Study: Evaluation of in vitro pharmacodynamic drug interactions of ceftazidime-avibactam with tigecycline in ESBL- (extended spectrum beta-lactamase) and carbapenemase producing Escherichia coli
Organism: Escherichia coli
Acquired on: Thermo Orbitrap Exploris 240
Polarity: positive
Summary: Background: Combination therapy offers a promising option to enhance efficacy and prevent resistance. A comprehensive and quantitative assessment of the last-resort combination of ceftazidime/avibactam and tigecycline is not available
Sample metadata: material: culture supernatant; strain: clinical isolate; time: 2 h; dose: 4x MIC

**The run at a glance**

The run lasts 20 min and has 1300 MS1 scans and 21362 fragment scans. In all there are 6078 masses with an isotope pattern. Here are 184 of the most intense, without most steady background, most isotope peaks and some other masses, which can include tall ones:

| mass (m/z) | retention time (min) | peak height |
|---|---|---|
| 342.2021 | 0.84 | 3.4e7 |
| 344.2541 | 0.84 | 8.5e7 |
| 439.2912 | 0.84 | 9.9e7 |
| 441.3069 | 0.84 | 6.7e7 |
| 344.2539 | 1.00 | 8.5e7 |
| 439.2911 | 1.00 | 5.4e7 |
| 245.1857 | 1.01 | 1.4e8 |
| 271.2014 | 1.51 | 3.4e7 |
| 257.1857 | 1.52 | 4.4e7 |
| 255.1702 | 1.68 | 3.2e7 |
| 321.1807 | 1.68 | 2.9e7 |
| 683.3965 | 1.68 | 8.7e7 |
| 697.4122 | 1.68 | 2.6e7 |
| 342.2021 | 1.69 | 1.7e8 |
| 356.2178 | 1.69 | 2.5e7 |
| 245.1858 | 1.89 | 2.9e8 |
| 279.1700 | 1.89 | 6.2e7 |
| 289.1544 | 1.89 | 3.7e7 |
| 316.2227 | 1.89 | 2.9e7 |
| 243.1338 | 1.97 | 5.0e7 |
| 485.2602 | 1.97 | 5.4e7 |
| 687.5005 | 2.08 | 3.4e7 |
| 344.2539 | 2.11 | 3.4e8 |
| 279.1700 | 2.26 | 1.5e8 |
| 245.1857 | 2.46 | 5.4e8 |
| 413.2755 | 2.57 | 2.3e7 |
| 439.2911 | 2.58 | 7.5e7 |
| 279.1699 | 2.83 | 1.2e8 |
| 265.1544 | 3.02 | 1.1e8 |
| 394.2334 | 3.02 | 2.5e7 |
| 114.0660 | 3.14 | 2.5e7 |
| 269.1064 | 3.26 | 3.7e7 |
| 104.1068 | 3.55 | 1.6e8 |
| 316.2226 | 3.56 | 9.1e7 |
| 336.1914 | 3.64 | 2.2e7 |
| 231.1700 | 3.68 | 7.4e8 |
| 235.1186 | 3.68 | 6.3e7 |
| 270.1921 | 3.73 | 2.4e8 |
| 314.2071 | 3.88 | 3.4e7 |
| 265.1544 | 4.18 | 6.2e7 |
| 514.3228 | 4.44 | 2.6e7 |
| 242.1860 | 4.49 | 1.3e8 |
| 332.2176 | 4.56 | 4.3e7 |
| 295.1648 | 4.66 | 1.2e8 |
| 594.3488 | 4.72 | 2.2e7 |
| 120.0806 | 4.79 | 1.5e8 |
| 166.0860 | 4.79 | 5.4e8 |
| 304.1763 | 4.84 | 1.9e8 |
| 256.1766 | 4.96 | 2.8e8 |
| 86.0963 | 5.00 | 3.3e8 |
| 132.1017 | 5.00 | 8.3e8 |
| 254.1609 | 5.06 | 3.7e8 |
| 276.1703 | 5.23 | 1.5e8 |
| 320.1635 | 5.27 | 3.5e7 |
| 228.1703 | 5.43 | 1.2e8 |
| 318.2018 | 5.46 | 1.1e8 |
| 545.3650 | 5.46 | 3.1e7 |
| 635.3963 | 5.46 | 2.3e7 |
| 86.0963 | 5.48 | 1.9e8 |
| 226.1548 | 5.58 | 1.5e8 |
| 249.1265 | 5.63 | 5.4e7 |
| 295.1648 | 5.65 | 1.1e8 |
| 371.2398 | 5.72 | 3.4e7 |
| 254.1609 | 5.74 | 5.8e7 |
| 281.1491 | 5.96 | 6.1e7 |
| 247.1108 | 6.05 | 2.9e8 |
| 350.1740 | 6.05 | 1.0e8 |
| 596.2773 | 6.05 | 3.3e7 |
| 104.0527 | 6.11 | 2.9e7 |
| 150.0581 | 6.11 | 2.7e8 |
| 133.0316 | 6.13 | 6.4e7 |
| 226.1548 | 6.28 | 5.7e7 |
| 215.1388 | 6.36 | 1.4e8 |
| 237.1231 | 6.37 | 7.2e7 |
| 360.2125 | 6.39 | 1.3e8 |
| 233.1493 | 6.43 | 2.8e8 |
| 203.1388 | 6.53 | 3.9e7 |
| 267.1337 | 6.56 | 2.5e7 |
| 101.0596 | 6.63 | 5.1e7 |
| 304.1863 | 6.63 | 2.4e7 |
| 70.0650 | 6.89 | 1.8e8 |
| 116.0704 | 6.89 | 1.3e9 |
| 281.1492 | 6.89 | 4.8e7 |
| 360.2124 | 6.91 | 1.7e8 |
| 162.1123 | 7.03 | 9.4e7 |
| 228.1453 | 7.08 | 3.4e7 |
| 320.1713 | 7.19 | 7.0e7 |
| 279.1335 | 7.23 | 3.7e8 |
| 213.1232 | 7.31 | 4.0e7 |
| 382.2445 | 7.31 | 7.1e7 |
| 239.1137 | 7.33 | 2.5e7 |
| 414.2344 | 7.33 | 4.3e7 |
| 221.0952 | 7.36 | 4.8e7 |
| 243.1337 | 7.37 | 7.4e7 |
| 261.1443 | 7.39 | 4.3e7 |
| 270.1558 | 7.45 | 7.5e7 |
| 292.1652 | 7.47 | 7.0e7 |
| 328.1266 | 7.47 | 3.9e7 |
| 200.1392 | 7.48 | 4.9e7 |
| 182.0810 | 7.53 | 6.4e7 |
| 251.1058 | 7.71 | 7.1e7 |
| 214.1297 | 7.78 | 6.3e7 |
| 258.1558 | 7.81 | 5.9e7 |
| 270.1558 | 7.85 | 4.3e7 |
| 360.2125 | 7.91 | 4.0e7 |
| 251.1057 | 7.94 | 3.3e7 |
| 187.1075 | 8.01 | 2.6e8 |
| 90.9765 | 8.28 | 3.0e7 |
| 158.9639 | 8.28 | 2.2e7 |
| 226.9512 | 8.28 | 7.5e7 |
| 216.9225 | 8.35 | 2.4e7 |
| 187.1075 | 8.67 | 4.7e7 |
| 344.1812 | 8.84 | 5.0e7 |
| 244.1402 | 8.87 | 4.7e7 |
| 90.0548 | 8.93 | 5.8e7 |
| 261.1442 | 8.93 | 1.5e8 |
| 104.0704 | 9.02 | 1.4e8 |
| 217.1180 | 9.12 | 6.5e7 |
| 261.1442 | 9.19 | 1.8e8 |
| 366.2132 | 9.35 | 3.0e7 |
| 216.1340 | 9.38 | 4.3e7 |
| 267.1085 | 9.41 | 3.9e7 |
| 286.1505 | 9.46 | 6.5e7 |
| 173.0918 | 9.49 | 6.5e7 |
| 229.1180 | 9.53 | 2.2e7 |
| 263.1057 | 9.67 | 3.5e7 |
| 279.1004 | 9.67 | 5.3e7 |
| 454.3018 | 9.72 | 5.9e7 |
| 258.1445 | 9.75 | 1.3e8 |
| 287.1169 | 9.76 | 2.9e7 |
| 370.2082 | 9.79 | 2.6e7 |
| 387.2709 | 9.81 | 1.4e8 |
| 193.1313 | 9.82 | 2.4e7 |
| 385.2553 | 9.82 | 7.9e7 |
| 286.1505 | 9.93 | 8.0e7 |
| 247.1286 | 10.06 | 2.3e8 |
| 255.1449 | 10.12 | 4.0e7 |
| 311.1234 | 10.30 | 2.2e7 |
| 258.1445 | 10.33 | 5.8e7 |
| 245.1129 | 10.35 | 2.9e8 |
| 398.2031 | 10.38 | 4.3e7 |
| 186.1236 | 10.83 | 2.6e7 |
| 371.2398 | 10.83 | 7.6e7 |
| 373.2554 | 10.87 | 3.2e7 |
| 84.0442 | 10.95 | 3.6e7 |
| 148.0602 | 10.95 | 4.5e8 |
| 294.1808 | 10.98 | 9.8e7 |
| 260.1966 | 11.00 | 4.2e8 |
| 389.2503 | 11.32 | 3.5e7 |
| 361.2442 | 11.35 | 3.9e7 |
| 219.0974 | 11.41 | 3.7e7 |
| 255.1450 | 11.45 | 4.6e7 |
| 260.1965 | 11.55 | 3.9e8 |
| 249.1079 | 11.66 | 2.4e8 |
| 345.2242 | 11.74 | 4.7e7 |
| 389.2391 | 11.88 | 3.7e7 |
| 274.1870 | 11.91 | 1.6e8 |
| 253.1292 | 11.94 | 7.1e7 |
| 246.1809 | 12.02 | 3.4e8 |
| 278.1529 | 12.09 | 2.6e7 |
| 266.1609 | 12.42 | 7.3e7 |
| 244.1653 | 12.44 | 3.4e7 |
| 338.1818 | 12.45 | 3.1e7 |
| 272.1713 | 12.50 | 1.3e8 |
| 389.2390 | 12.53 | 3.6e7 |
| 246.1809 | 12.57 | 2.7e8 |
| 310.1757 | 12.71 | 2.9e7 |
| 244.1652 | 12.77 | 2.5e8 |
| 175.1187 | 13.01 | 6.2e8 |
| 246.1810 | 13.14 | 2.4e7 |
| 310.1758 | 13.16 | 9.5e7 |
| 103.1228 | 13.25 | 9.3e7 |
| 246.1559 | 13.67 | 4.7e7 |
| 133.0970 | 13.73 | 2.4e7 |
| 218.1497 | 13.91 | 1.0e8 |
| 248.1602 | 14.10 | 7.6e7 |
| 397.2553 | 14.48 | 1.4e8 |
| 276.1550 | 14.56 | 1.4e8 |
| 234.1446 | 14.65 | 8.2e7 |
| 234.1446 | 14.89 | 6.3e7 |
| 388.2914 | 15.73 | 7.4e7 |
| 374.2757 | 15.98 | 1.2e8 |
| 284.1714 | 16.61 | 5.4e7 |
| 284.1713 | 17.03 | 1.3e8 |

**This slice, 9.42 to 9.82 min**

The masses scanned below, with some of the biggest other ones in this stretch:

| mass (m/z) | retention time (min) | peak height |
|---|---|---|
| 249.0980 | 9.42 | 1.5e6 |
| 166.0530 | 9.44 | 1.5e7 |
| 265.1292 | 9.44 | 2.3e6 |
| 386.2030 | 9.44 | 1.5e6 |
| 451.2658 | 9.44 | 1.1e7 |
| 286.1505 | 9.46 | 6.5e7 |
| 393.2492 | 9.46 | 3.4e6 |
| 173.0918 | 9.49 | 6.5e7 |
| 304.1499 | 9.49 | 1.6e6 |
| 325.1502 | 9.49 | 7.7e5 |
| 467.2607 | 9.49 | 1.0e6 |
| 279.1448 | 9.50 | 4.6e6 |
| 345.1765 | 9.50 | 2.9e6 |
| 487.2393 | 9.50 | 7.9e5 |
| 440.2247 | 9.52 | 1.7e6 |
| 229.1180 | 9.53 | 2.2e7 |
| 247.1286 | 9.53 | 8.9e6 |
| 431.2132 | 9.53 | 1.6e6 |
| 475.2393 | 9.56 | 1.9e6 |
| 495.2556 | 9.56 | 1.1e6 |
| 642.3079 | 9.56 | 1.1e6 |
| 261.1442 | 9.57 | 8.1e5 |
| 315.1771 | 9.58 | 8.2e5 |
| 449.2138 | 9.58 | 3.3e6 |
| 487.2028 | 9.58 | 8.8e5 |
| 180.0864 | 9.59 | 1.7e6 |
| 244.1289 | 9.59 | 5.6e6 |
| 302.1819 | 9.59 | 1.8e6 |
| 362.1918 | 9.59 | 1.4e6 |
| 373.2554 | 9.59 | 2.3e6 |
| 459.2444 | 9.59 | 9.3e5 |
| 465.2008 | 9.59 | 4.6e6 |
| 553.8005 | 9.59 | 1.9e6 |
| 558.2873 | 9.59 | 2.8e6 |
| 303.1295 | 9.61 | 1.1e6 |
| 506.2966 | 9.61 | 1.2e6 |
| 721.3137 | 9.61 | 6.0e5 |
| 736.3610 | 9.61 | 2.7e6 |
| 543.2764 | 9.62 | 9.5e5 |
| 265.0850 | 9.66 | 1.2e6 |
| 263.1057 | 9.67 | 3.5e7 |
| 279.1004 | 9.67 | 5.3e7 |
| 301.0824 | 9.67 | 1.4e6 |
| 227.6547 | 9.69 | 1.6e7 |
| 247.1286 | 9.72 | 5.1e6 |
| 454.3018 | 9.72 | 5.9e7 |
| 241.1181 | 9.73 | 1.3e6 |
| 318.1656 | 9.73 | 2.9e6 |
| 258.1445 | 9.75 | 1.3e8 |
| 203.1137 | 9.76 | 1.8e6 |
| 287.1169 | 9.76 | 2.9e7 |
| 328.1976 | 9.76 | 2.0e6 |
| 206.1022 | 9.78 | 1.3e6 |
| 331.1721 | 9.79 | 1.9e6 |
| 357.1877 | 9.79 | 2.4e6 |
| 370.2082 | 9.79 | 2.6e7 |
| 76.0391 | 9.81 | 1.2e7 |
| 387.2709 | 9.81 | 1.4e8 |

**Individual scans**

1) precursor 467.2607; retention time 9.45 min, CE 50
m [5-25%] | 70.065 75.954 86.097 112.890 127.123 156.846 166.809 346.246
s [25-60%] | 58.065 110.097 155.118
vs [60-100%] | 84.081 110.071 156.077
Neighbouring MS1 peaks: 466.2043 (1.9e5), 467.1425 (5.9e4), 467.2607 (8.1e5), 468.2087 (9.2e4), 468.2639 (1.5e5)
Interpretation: Formula C21H34N6O6 ([M+H]+), rings plus double bonds: 8. No structure assigned.
Peaks:
- 58.065 C3H8N+
- 70.065 C4H8N+
- 84.081 C5H10N+
- 86.097 C5H12N+
- 110.071 C5H8N3+
- 110.097 C7H12N+
- 127.123 C7H15N2+
- 155.118 C8H15N2O+
- 156.077 C6H10N3O2+

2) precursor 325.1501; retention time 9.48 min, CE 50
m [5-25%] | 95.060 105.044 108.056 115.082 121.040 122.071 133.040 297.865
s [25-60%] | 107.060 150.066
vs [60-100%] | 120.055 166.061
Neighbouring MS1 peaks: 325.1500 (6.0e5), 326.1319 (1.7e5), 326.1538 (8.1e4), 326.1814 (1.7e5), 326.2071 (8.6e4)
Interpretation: Composition C14H21N4O5+; not identified further.
Peaks:
- 95.060 C5H7N2+
- 105.044 C6H5N2+
- 107.060 C6H7N2+
- 108.056 C5H6N3+
- 120.055 C6H6N3+
- 121.040 C6H5N2O+
- 122.071 C6H8N3+
- 133.040 C7H5N2O+ loss of C7H16N2O4
- 150.066 C7H8N3O+ loss of C7H13NO4
- 166.061 C7H8N3O2+ loss of C7H13NO3

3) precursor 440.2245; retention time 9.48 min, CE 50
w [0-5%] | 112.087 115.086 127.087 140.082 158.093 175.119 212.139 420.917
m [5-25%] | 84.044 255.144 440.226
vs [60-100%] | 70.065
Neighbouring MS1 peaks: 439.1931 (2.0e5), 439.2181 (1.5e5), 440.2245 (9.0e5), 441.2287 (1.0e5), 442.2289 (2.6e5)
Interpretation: Ion C18H30N7O6+, likely [M+H]+ of C18H29N7O6; structure open. Likely class: Polypeptides.
Peaks:
- 70.065 C4H8N+
- 84.044 C4H6NO+
- 115.086 C5H11N2O+
- 440.226 precursor
Possible structures for C18H29N7O6 [M+H]+ (probability):
- N=C(N)NCCCC(NC(=O)C1CCCN1C(=O)CNC(=O)C1CCC(=O)N1)C(=O)O (in silico), p=0.16
- not listed, p=0.84

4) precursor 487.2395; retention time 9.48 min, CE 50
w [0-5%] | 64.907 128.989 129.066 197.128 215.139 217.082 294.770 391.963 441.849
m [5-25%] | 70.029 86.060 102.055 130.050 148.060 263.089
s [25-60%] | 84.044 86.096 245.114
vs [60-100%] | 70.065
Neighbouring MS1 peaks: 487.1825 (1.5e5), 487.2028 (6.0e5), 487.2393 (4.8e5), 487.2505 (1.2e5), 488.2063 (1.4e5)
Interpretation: Ion C21H35N4O9+, likely [M+H]+ of C21H34N4O9; structure open. Likely class: Polypeptides.
Peaks:
- 70.029 C3H4NO+
- 70.065 C4H8N+
- 84.044 C4H6NO+
- 86.060 C4H8NO+
- 86.096 C5H12N+
- 102.055 C4H8NO2+
- 129.066 C5H9N2O2+
- 130.050 C5H8NO3+
- 148.060 C5H10NO4+
- 197.128 C10H17N2O2+
- 215.139 C10H19N2O3+
- 245.114 C10H17N2O5+

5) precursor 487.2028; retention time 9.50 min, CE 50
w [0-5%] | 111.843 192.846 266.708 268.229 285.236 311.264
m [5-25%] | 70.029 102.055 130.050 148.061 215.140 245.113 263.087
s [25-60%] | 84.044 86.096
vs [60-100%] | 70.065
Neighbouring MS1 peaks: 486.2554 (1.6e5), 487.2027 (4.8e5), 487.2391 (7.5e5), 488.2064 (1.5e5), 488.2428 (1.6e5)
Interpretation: Ion C20H31N4O10+, likely [M+H]+ of C20H30N4O10; structure open.
Peaks:
- 70.029 C3H4NO+
- 70.065 C4H8N+
- 84.044 C4H6NO+
- 86.096 C5H12N+
- 102.055 C4H8NO2+
- 130.050 C5H8NO3+
- 148.061 C5H10NO4+
- 245.113 C10H17N2O5+
- 263.087 C9H15N2O7+
Possible structures for C20H30N4O10 [M+H]+ (probability):
- CCC(C)C(NC(=O)C1CCC(=O)N1)C(=O)NC(CC(=O)O)C(=O)NC(CCC(=O)O)C(=O)O (in silico), p=0.07
- CC(C)CC(NC(=O)C1CCC(=O)N1)C(=O)NC(CC(=O)O)C(=O)NC(CCC(=O)O)C(=O)O (in silico), p=0.05
- not listed, p=0.88

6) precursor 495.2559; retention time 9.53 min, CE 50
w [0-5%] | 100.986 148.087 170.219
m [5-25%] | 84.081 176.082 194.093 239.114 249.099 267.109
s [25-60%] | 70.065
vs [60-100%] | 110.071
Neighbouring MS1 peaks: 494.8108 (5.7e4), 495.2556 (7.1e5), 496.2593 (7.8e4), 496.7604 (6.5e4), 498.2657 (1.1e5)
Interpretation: Composition C22H35N6O7+; not identified further. Likely class: Polypeptides.
Peaks:
- 70.065 C4H8N+
- 84.081 C5H10N+
- 100.986 C3HO4+
- 110.071 C5H8N3+
- 148.087 C8H10N3+
- 176.082 C9H10N3O+
- 239.114 C10H15N4O3+
- 249.099 C11H13N4O3+
- 267.109 C11H15N4O4+

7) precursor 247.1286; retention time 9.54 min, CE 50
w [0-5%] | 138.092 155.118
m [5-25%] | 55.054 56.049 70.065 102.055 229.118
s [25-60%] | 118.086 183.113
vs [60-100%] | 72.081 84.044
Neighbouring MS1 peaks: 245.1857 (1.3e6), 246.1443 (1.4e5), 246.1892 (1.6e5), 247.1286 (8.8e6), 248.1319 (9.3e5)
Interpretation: [M+H]+ of C10H18N2O5; a weak lead is H-glu-val-oh, CC(C)C(NC(=O)C(N)CCC(=O)O)C(=O)O or something close to it. Likely class: Carboxylic acids and derivatives.
Peaks:
- 55.054 C4H7+ loss of C6H12N2O5
- 56.049 C3H6N+ loss of C7H13NO5
- 70.065 C4H8N+ loss of C6H11NO5
- 72.081 C4H10N+ loss of C6H9NO5
- 84.044 C4H6NO+ loss of C6H13NO4
- 102.055 C4H8NO2+ loss of C6H11NO3
- 118.086 C5H12NO2+ loss of C5H7NO3
- 183.113 C9H15N2O2+ loss of CH2O2 + H2O
- 229.118 C10H17N2O4+ loss of H2O

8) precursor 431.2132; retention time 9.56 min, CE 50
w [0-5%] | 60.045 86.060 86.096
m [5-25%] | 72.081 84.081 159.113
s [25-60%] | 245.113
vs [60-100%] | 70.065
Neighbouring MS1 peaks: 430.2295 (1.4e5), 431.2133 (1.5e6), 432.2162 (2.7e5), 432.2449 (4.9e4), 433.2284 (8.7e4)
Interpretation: Ion C18H31N4O8+, likely [M+H]+ of C18H30N4O8; structure open.
Peaks:
- 70.065 C4H8N+
- 72.081 C4H10N+
- 84.081 C5H10N+
- 159.113 C7H15N2O2+
- 245.113 C10H17N2O5+ loss of C8H14N2O3
Possible structures for C18H30N4O8 [M+H]+ (probability):
- CC(C)C(NC(=O)C(N)CO)C(=O)N1CCCC1C(=O)NC(CCC(=O)O)C(=O)O (in silico), p=0.15
- not listed, p=0.85

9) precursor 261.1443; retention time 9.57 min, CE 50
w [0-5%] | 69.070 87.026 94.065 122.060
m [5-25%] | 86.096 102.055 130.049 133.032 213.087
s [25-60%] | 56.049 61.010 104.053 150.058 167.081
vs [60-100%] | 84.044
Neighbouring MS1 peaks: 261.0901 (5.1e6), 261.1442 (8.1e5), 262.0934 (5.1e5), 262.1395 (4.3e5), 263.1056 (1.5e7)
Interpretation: Composition C11H21N2O5+; not identified further. Likely class: Carboxylic acids and derivatives. Possibly formed in the source.
Peaks:
- 56.049 C3H6N+
- 84.044 C4H6NO+ loss of C7H15NO4
- 86.096 C5H12N+ loss of C6H9NO5
- 102.055 C4H8NO2+ loss of C7H13NO3
- 130.049 C5H8NO3+ loss of C6H13NO2
- 167.081 C8H11N2O2+
- 213.087 C9H13N2O4+

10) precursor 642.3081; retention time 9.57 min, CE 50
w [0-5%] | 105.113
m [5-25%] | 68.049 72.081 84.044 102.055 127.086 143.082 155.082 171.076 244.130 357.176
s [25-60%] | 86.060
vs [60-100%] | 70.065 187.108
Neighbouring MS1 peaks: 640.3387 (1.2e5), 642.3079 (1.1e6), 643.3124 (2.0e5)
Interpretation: Ion C27H44N7O11+, likely [M+H]+ of C27H43N7O11; structure open.
Peaks:
- 68.049 C4H6N+
- 70.065 C4H8N+
- 72.081 C4H10N+
- 84.044 C4H6NO+
- 86.060 C4H8NO+
- 102.055 C4H8NO2+
- 127.086 C6H11N2O+
- 143.082 C6H11N2O2+
- 155.082 C7H11N2O2+
- 171.076 C7H11N2O3+
- 187.108 C8H15N2O3+
- 357.176 C15H25N4O6+

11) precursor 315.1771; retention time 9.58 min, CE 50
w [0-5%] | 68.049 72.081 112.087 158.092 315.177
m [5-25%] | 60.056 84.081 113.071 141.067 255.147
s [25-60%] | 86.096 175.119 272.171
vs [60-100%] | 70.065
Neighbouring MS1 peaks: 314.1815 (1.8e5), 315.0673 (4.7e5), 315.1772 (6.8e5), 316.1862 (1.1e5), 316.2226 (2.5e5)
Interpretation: Ion C12H23N6O4+, likely [M+H]+ of C12H22N6O4; structure open. Likely class: Polypeptides.
Peaks:
- 68.049 C4H6N+
- 70.065 C4H8N+
- 84.081 C5H10N+
- 86.096 C5H12N+
- 112.087 C5H10N3+
- 113.071 C5H9N2O+
- 141.067 C6H9N2O2+ loss of C6H14N4O2
- 158.092 C6H12N3O2+ loss of C6H11N3O2
- 175.119 C6H15N4O2+ loss of C6H8N2O2
- 272.171 C11H22N5O3+ loss of HNCO
- 315.177 precursor

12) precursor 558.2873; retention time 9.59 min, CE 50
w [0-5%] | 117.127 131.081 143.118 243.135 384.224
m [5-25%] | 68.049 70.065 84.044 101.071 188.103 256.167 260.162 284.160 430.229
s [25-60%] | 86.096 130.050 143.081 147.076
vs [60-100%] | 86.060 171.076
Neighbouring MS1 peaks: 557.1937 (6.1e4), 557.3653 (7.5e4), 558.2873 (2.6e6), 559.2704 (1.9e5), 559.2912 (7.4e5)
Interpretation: Ion C23H40N7O9+, likely [M+H]+ of C23H39N7O9; structure open.
Peaks:
- 68.049 C4H6N+
- 70.065 C4H8N+
- 84.044 C4H6NO+
- 86.060 C4H8NO+
- 86.096 C5H12N+
- 101.071 C4H9N2O+
- 130.050 C5H8NO3+
- 143.081 C6H11N2O2+
- 147.076 C5H11N2O3+
- 171.076 C7H11N2O3+
- 188.103 C7H14N3O3+
- 260.162 C12H18N7+
- 284.160 C13H22N3O4+
- 384.224 C17H30N5O5+ loss of C6H10N2O4
- 430.229 C18H32N5O7+ loss of C5H8N2O2

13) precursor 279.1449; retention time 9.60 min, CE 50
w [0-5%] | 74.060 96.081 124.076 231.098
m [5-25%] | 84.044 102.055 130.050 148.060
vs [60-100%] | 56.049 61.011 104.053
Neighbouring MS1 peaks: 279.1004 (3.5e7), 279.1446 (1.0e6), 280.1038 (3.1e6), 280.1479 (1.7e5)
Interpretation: Small ions: 130.050 C5H8NO3+, 102.055 C4H8NO2+, 84.044 C4H6NO+, 56.049 C3H6N+. Commonly read as 84.044 (glutamate or glutamine fragment), though other structures fit. The spectrum may be mixed.

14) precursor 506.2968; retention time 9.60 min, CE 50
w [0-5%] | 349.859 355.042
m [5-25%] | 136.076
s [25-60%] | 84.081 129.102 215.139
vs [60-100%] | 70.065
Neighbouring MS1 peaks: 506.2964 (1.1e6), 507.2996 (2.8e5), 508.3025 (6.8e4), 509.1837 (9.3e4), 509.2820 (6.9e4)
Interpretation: Ion C25H40N5O6+, likely [M+H]+ of C25H39N5O6; structure open. Likely class: Polypeptides.
Peaks:
- 70.065 C4H8N+
- 84.081 C5H10N+
- 129.102 C6H13N2O+
- 136.076 C8H10NO+
- 215.139 C10H19N2O3+
Possible structures for C25H39N5O6 [M+H]+ (probability):
- CC(C)C(NC(=O)C1CCCN1C(=O)C(Cc1ccc(O)cc1)NC(=O)C(N)CCCCN)C(=O)O (in silico), p=0.10
- CC(C)C(NC(=O)C1CCCN1C(=O)C(CCCCN)NC(=O)C(N)Cc1ccc(O)cc1)C(=O)O (in silico), p=0.06
- not listed, p=0.84

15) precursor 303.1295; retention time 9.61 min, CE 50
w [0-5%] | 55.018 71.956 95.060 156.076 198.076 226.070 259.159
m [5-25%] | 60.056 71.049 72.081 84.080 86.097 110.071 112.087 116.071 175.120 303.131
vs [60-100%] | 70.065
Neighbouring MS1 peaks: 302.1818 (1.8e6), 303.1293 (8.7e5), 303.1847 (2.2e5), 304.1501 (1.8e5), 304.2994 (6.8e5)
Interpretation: Ion C11H19N4O6+, likely [M+H]+ of C11H18N4O6; structure open. Likely class: Carboxylic acids and derivatives.
Peaks:
- 70.065 C4H8N+
- 71.049 C4H7O+
- 72.081 C4H10N+
- 84.080 C5H10N+
- 86.097 C5H12N+
- 95.060 C5H7N2+
- 110.071 C5H8N3+ loss of C6H11NO6
- 112.087 C5H10N3+ loss of C6H9NO6
- 116.071 C5H10NO2+ loss of C6H9N3O4
- 226.070 C10H12NO5+ loss of CH7N3O
- 303.131 precursor
Possible structures for C11H18N4O6 [M+H]+ (probability):
- N=C(N)NCCCC(NC(=O)C(=O)CCC(=O)O)C(=O)O (in silico), p=0.08
- N=C(N)NCCCC(NC(=O)CCC(=O)C(=O)O)C(=O)O (in silico), p=0.08
- NC(N)=NCCCC(N)C(=O)OC(=O)CCC(=O)C(=O)O, p=0.03
- not listed, p=0.81

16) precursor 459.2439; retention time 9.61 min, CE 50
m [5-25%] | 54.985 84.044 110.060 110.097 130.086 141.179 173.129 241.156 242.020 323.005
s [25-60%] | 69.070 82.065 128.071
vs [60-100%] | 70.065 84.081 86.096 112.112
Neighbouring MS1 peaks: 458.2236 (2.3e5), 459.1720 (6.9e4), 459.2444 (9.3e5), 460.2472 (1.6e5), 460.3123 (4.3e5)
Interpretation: Candidate ion formulas, none certain: C20H35N4O8+, score 0.25. Small ions: 173.129 C8H17N2O2+, 130.086 C6H12NO2+, 128.071 C6H10NO2+, 112.112 C7H14N+, 110.097 C7H12N+, 110.060 C6H8NO+, 86.096 C5H12N+, 84.081 C5H10N+, 84.044 C4H6NO+, 82.065 C5H8N+, 70.065 C4H8N+, 69.070 C5H9+. Commonly read as 86.096 (leucine or isoleucine immonium), 84.081 (lysine or pipecolate immonium), 84.044 (glutamate or glutamine fragment), though other structures fit.

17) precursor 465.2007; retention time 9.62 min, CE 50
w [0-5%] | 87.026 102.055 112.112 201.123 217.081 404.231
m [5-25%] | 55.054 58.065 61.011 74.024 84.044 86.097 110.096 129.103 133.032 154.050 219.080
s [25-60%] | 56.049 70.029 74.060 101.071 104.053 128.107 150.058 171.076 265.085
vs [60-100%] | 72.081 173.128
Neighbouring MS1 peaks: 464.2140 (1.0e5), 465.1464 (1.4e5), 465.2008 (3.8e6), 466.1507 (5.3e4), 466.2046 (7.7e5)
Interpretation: Ion C18H33N4O8S+, likely [M+H]+ of C18H32N4O8S; structure open. Likely class: Carboxylic acids and derivatives.
Peaks:
- 55.054 C4H7+
- 56.049 C3H6N+
- 58.065 C3H8N+
- 61.011 C2H5S+
- 70.029 C3H4NO+
- 72.081 C4H10N+
- 74.024 C2H4NO2+
- 74.060 C3H8NO+
- 84.044 C4H6NO+
- 86.097 C5H12N+
- 101.071 C4H9N2O+
- 102.055 C4H8NO2+
- 104.053 C4H10NS+
- 110.096 C7H12N+
- 128.107 C7H14NO+
- 129.103 C6H13N2O+
- 133.032 C5H9O2S+
- 150.058 C5H12NO2S+
- 154.050 C7H8NO3+
- 171.076 C7H11N2O3+
- 173.128 C8H17N2O2+
- 265.085 C9H17N2O5S+
Possible structures for C18H32N4O8S [M+H]+ (probability):
- CSCCC(NC(=O)C(CC(=O)O)NC(=O)C(NC(=O)C(N)C(C)O)C(C)C)C(=O)O (in silico), p=0.06
- CSCCC(NC(=O)CC(NC(=O)C(NC(=O)C(N)C(C)O)C(C)C)C(=O)O)C(=O)O (in silico), p=0.05
- not listed, p=0.89

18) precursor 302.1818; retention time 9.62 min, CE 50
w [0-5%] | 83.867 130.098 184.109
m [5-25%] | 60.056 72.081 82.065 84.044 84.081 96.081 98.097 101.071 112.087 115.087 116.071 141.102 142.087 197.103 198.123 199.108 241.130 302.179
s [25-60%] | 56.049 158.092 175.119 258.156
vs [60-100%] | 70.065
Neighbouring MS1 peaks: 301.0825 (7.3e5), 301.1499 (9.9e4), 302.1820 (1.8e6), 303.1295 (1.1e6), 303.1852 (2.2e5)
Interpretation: Ion C12H24N5O4+, likely [M+H]+ of C12H23N5O4; structure open. Likely class: Carboxylic acids and derivatives.
Peaks:
- 56.049 C3H6N+
- 70.065 C4H8N+
- 72.081 C4H10N+
- 82.065 C5H8N+
- 84.044 C4H6NO+
- 84.081 C5H10N+
- 96.081 C6H10N+
- 98.097 C6H12N+
- 101.071 C4H9N2O+
- 112.087 C5H10N3+ loss of C7H14N2O4
- 115.087 C5H11N2O+ loss of C7H13N3O3
- 116.071 C5H10NO2+ loss of C7H14N4O2
- 130.098 C5H12N3O+ loss of C7H12N2O3
- 141.102 C7H13N2O+ loss of C5H11N3O3
- 142.087 C7H12NO2+ loss of C5H12N4O2
- 158.092 C6H12N3O2+ loss of C6H12N2O2
- 175.119 C6H15N4O2+ loss of C6H9NO2
- 197.103 C8H13N4O2+ loss of C4H11NO2
- 198.123 C9H16N3O2+ loss of C3H8N2O2
- 199.108 C9H15N2O3+ loss of C3H9N3O
- 241.130 C10H17N4O3+ loss of C2H7NO
- 258.156 C10H20N5O3+ loss of C2H4O
- 302.179 precursor

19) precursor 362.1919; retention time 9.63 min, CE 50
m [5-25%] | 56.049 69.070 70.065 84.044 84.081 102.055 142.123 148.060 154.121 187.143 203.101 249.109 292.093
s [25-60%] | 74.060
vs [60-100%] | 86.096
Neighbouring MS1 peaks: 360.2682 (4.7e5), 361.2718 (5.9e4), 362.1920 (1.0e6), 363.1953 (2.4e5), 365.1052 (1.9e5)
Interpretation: [M+H]+ of C15H27N3O7; a weak lead is Ile-Thr-Glu, CCC(C)C(N)C(=O)NC(C(=O)NC(CCC(=O)O)C(=O)O)C(C)O or something close to it. Likely class: Polypeptides.
Peaks:
- 56.049 C3H6N+
- 69.070 C5H9+
- 70.065 C4H8N+
- 74.060 C3H8NO+
- 84.044 C4H6NO+
- 84.081 C5H10N+
- 86.096 C5H12N+
- 102.055 C4H8NO2+
- 142.123 C8H16NO+
- 148.060 C5H10NO4+
- 187.143 C9H19N2O2+ loss of C6H9NO5
- 249.109 C9H17N2O6+ loss of C6H11NO
Possible structures for C15H27N3O7 [M+H]+ (probability):
- Ile-Thr-Glu, CCC(C)C(N)C(=O)NC(C(=O)NC(CCC(=O)O)C(=O)O)C(C)O, p=0.36
- Leu-Thr-Glu, CC(C)CC(N)C(=O)NC(C(=O)NC(CCC(=O)O)C(=O)O)C(C)O, p=0.04
- not listed, p=0.60

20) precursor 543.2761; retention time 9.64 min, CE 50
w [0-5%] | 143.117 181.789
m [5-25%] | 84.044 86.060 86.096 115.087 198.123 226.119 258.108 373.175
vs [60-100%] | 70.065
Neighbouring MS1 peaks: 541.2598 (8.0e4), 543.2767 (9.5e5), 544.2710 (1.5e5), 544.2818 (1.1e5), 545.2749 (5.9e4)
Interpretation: Ion C23H39N6O9+, likely [M+H]+ of C23H38N6O9; structure open.
Peaks:
- 70.065 C4H8N+
- 84.044 C4H6NO+
- 86.060 C4H8NO+
- 86.096 C5H12N+
- 115.087 C5H11N2O+
- 143.117 C7H15N2O+
- 198.123 C9H16N3O2+
- 226.119 C10H16N3O3+
- 258.108 C10H16N3O5+
- 373.175 C20H25N2O5+

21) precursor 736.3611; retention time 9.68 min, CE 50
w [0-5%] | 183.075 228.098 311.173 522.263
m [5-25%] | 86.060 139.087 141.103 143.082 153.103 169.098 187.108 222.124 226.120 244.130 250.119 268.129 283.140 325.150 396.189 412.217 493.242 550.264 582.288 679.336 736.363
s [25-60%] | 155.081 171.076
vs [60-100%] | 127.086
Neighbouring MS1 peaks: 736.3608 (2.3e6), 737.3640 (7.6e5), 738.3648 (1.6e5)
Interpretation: Ion C32H50N9O11+, likely [M+H]+ of C32H49N9O11; structure open.
Peaks:
- 86.060 C4H8NO+
- 127.086 C6H11N2O+
- 139.087 C7H11N2O+
- 141.103 C7H13N2O+
- 143.082 C6H11N2O2+
- 153.103 C8H13N2O+
- 155.081 C7H11N2O2+
- 169.098 C8H13N2O2+
- 171.076 C7H11N2O3+
- 187.108 C8H15N2O3+
- 222.124 C11H16N3O2+
- 228.098 C9H14N3O4+
- 250.119 C12H16N3O3+
- 283.140 C12H19N4O4+
- 311.173 C15H19N8+
- 325.150 C14H21N4O5+
- 396.189 C18H22N9O2+
- 412.217 C17H34NO10+
- 522.263 C18H36N9O9+
- 582.288 C25H40N7O9+ loss of C7H10N2O2
- 736.363 precursor
Possible structures for C32H49N9O11 [M+H]+ (probability):
- CC(NC(=O)C1CCCN1C(=O)CNC(=O)C(C)NC(=O)C1CCCN1C(=O)CNC(=O)C1CC(O)CN1C(=O)C1CCCN1C(=O)CN)C(=O)O (in silico), p=0.16
- not listed, p=0.84

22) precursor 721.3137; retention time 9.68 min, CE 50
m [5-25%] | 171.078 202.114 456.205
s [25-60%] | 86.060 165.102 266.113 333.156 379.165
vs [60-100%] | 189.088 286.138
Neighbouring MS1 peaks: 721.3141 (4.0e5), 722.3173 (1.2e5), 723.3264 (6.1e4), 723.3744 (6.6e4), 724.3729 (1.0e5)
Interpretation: Best formula C32H45FN8O8S as [M+H]+; not identified further.
Peaks:
- 86.060 C4H8NO+
- 171.078 C4H12FN2O4+
- 286.138 C13H21FN3OS+

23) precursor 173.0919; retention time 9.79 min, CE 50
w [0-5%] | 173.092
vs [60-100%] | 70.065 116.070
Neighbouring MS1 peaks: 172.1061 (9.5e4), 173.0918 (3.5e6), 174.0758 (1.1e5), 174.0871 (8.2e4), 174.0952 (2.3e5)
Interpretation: [M+H]+ of C7H12N2O3: Glycyl-L-proline, NCC(=O)N1CCCC1C(=O)O, or an isomer much like it. Likely class: Carboxylic acids and derivatives.
Peaks:
- 70.065 C4H8N+ loss of C3H5NO3
- 116.070 C5H10NO2+ loss of C2H3NO
- 173.092 precursor

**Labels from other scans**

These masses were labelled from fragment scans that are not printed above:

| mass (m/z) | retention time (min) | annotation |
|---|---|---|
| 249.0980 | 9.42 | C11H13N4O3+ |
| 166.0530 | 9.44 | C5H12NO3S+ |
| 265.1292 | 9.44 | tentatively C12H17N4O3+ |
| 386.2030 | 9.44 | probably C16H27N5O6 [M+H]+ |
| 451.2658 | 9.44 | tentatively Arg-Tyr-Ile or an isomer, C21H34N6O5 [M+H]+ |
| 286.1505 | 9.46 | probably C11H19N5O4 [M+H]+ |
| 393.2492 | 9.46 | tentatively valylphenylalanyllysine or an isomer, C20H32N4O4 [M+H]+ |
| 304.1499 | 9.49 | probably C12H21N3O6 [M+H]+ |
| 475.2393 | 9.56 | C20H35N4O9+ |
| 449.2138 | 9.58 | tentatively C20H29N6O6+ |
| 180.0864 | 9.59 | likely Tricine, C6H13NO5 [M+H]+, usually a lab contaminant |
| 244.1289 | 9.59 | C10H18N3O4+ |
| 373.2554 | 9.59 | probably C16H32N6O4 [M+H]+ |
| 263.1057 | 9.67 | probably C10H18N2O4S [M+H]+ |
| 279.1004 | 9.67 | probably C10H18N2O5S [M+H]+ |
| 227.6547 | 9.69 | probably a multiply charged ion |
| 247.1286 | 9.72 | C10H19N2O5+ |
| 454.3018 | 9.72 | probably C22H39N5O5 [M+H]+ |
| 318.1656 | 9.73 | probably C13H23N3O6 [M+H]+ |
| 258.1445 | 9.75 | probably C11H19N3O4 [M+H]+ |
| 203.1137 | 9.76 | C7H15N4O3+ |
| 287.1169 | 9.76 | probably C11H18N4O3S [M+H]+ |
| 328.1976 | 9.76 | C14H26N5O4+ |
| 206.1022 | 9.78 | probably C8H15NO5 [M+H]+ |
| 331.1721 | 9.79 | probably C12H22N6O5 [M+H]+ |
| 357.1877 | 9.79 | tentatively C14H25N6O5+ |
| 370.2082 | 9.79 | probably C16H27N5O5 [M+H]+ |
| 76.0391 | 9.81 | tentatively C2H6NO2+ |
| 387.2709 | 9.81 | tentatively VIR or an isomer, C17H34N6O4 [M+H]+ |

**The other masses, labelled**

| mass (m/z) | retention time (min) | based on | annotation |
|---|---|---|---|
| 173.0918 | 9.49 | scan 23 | Glycyl-L-proline or an isomer, C7H12N2O3 [M+H]+ |
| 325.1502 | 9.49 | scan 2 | C14H21N4O5+ |
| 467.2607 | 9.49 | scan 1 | probably C21H34N6O6 [M+H]+ |
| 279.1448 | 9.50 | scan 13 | unknown |
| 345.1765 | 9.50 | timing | probably [2M+H]+ of the molecule that gives 173.0918 (Glycyl-L-proline or an isomer) |
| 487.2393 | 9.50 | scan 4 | probably C21H34N4O9 [M+H]+ |
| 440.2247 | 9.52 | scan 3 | probably C18H29N7O6 [M+H]+ |
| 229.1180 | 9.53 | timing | probably [M+H-H2O]+ of the molecule that gives 247.1286 (tentatively H-glu-val-oh or an isomer) |
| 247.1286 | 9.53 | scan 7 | tentatively H-glu-val-oh or an isomer, C10H18N2O5 [M+H]+ |
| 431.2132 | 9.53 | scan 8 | probably C18H30N4O8 [M+H]+ |
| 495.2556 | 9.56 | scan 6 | C22H35N6O7+ |
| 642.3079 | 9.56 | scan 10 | probably C27H43N7O11 [M+H]+ |
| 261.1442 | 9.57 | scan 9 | C11H21N2O5+ |
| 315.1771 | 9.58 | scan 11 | probably C12H22N6O4 [M+H]+ |
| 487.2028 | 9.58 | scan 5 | probably C20H30N4O10 [M+H]+ |
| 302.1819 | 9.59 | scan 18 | probably C12H23N5O4 [M+H]+ |
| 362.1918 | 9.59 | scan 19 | tentatively Ile-Thr-Glu or an isomer, C15H27N3O7 [M+H]+ |
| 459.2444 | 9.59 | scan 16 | unknown |
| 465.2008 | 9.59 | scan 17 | probably C18H32N4O8S [M+H]+ |
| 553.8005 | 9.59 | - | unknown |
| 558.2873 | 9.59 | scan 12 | probably C23H39N7O9 [M+H]+ |
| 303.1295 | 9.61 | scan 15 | probably C11H18N4O6 [M+H]+ |
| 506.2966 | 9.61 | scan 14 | probably C25H39N5O6 [M+H]+ |
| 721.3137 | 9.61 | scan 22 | probably C32H45FN8O8S [M+H]+ |
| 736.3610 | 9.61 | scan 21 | probably C32H49N9O11 [M+H]+ |
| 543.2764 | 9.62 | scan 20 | probably C23H38N6O9 [M+H]+ |
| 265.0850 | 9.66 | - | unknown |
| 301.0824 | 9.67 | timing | probably [M+Na]+ of the molecule that gives 279.1004 (C10H18N2O5S) |
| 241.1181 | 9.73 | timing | probably [M+H-NH3]+ of the molecule that gives 258.1445 (C11H19N3O4) |

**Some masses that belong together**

- At 9.49 min, 2 masses probably come from one molecule, Glycyl-L-proline or an isomer (C7H12N2O3): 173.0918 [M+H]+ and 345.1765 [2M+H]+.
- At 9.53 min, 2 masses probably come from one molecule, tentatively H-glu-val-oh or an isomer (C10H18N2O5): 247.1286 [M+H]+ and 229.1180 [M+H-H2O]+.
- At 9.67 min, 2 masses probably come from one molecule, C10H18N2O5S: 279.1004 [M+H]+ and 301.0824 [M+Na]+.
- At 9.75 min, 2 masses probably come from one molecule, C11H19N3O4: 258.1445 [M+H]+ and 241.1181 [M+H-NH3]+.